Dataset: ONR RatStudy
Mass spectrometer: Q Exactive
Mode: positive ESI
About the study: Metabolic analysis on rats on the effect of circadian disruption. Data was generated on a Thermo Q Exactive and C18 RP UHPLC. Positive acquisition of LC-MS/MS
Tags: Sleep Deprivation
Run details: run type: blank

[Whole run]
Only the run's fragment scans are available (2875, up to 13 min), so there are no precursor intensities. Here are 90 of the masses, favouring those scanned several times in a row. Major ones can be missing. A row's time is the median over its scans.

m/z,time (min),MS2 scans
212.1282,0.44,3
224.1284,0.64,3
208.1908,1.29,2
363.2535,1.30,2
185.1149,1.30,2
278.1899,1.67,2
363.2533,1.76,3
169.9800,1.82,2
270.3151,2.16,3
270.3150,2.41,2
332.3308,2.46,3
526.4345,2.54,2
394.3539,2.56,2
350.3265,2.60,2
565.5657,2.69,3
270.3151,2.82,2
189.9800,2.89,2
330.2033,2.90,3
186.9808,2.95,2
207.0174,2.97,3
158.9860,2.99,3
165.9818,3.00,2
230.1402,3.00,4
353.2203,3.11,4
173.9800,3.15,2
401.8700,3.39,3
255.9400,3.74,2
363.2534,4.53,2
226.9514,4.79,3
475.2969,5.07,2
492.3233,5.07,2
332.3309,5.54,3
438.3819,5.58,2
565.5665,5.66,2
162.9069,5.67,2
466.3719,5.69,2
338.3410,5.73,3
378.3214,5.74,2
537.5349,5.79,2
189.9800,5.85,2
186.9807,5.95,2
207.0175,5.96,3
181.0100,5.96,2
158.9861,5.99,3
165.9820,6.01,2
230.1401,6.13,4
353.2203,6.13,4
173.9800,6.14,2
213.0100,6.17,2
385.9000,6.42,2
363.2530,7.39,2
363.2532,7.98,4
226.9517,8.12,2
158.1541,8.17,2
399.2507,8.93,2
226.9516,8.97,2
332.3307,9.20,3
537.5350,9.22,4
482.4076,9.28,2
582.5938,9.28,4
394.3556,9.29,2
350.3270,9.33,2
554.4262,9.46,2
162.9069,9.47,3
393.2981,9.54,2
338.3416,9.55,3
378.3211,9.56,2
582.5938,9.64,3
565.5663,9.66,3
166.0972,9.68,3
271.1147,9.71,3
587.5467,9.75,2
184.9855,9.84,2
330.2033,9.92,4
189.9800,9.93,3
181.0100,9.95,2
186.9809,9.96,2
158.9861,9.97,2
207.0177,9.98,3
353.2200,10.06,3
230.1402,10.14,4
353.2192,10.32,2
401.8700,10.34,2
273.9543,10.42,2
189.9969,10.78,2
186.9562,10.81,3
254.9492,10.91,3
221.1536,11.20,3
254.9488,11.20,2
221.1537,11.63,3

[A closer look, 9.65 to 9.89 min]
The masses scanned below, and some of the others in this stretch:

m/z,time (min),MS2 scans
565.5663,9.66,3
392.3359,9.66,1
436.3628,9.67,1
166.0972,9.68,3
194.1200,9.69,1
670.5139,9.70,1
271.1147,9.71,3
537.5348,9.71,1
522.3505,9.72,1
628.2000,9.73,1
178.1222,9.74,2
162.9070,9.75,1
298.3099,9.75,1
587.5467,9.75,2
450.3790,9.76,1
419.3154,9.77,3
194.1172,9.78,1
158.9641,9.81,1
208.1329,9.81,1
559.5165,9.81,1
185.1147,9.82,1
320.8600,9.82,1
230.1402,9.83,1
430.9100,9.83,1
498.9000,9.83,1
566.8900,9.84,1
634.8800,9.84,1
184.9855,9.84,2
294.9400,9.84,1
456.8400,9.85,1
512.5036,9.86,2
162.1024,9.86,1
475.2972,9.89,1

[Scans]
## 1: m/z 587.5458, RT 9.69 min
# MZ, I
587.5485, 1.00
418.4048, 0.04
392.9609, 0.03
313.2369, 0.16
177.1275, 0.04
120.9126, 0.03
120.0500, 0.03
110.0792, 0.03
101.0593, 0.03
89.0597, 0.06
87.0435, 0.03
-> Tentatively N-[2-(hexadecanoylamino)ethyl]octadecanamide, CCCCCCCCCCCCCCCCCC(=O)NCCNC(=O)CCCCCCCCCCCCCCC or a related isomer (C36H72N2O2, [M+Na]+). This ion alone may not settle the call.
Assigned peaks: 587.5485 C36H72N2NaO2+ (precursor); 177.1275 C12H17O+; 101.0593 C5H9O2+; 87.0435 C4H7O2+

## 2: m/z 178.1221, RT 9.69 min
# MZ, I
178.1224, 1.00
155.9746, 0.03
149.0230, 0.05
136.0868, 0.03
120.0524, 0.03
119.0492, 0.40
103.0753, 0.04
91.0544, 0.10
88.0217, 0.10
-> The ion is C11H16NO+.
Assigned peaks: 178.1224 C11H16NO+ (precursor); 119.0492 C8H7O+; 91.0544 C7H7+

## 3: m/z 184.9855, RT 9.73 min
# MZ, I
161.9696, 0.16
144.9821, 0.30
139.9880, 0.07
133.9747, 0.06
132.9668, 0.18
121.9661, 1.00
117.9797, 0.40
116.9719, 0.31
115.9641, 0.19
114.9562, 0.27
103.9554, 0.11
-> Likely inorganic or metal-containing ion.

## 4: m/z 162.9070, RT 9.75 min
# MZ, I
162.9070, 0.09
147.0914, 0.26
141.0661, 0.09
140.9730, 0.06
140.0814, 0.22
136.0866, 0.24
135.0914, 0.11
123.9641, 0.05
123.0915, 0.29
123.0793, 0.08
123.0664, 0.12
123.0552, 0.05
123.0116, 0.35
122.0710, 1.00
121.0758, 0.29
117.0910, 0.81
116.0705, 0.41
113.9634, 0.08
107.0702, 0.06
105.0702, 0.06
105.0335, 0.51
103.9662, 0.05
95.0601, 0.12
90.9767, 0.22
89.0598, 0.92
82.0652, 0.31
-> No formula scored well. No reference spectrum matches.

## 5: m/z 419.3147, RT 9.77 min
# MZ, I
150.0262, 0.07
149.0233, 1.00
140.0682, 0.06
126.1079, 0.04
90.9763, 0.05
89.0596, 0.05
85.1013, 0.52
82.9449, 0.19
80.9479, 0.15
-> Tentatively Diisononyl phthalate, CC(C)CCCCCCOC(=O)c1ccccc1C(=O)OCCCCCCC(C)C or a related isomer (C26H42O4, [M+H]+).
Assigned peaks: 149.0233 C8H5O3+; 85.1013 C6H13+

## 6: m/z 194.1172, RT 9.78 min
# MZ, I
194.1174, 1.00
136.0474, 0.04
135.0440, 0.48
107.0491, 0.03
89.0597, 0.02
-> The ion is C11H16NO2+.
Assigned peaks: 194.1174 C11H16NO2+ (precursor); 135.0440 C8H7O2+; 107.0491 C7H7O+

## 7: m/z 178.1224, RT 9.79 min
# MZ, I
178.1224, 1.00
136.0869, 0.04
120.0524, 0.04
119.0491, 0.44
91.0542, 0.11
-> The ion is C11H16NO+.
Assigned peaks: 178.1224 C11H16NO+ (precursor); 119.0491 C8H7O+; 91.0542 C7H7+

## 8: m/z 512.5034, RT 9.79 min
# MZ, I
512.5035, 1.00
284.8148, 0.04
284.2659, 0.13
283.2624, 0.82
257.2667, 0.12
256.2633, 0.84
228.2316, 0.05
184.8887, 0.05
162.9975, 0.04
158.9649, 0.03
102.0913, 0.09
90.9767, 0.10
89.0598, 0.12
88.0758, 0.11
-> The ion is C32H66NO3+.
Assigned peaks: 512.5035 C32H66NO3+ (precursor); 283.2624 C18H35O2+; 256.2633 C16H34NO+; 228.2316 C14H30NO+; 102.0913 C5H12NO+; 88.0758 C4H10NO+

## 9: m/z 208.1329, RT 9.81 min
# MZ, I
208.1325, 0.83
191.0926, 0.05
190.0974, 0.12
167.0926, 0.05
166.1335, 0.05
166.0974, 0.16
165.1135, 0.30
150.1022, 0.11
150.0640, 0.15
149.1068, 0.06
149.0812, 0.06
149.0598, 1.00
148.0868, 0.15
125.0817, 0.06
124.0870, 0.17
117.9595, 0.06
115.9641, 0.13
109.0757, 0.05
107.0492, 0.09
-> The ion is C12H18NO2+.
Assigned peaks: 208.1325 C12H18NO2+ (precursor); 190.0974 C12H14O2+•; 165.1135 C10H15NO+•; 149.0598 C9H9O2+; 107.0492 C7H7O+

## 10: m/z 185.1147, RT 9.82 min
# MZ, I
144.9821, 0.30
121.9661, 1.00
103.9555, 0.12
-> Likely inorganic or metal-containing ion.

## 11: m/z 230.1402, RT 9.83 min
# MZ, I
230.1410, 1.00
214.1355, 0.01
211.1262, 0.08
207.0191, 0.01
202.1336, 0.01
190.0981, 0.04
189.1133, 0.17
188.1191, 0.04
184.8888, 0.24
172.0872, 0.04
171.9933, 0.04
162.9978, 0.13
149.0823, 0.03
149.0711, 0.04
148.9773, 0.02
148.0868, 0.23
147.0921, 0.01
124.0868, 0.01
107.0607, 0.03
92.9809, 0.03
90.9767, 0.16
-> Ion formula probably C12H16N5+. This scan alone may not settle the call.

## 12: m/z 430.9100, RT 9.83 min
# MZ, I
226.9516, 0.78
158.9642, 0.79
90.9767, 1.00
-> Likely salt cluster ion.

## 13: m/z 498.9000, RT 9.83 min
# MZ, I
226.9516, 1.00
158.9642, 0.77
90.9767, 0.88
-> Likely salt cluster ion.

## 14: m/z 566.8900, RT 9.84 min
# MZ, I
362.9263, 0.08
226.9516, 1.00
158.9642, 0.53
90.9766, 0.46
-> Likely salt cluster ion.

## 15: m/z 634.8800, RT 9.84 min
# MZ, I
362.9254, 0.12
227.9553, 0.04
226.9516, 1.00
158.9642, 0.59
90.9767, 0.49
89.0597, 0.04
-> Likely salt cluster ion.

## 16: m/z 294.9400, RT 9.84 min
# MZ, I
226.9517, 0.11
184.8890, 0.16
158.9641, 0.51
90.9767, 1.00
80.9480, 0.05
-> Likely salt cluster ion.

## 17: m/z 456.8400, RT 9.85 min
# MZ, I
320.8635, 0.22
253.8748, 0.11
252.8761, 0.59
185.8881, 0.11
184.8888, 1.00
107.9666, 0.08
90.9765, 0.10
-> Likely inorganic or metal-containing ion.

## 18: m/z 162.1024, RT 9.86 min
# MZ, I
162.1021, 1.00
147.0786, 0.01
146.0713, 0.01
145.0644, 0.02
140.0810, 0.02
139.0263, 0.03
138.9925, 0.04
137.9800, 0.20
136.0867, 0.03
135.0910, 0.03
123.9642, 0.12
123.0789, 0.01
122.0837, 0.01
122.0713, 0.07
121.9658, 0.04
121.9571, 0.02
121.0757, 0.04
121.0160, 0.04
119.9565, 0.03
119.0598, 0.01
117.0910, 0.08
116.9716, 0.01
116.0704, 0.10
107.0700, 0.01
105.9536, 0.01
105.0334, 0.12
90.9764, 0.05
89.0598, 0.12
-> Ion formula probably C9H12N3+. This ion alone may not settle the call.

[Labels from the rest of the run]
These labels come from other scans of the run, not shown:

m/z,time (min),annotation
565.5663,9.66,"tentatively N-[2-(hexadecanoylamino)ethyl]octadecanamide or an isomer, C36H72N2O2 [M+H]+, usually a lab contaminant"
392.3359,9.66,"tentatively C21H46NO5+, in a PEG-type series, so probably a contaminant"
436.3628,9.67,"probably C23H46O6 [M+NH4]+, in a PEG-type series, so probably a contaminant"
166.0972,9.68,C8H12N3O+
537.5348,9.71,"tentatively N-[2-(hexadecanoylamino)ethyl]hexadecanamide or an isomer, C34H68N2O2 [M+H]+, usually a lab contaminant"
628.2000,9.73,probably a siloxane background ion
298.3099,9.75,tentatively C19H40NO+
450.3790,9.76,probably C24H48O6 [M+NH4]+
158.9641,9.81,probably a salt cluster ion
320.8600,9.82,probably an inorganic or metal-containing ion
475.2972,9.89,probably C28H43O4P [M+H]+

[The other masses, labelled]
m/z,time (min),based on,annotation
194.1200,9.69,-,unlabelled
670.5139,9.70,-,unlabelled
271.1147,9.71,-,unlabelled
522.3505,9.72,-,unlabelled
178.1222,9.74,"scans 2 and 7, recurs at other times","C11H16NO+ (perhaps background, or a peak's tail)"
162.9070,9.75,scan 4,unlabelled
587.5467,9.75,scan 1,"tentatively N-[2-(hexadecanoylamino)ethyl]octadecanamide or an isomer, C36H72N2O2 [M+Na]+, usually a lab contaminant"
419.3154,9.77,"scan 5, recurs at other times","tentatively Diisononyl phthalate or an isomer, C26H42O4 [M+H]+, usually a lab contaminant (perhaps background, or a peak's tail)"
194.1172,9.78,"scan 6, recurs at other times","C11H16NO2+ (perhaps background, or a peak's tail)"
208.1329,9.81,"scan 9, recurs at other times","C12H18NO2+ (perhaps background, or a peak's tail)"
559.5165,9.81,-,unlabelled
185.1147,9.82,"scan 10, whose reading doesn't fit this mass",unlabelled
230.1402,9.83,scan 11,tentatively C12H16N5+
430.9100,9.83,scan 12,probably a salt cluster ion
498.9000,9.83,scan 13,probably a salt cluster ion
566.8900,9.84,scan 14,probably a salt cluster ion
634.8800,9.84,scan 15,probably a salt cluster ion
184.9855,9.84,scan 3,probably an inorganic or metal-containing ion
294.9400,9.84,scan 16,probably a salt cluster ion
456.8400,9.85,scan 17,probably an inorganic or metal-containing ion
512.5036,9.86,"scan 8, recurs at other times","C32H66NO3+ (perhaps background, or a peak's tail)"
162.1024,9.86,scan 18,tentatively C9H12N3+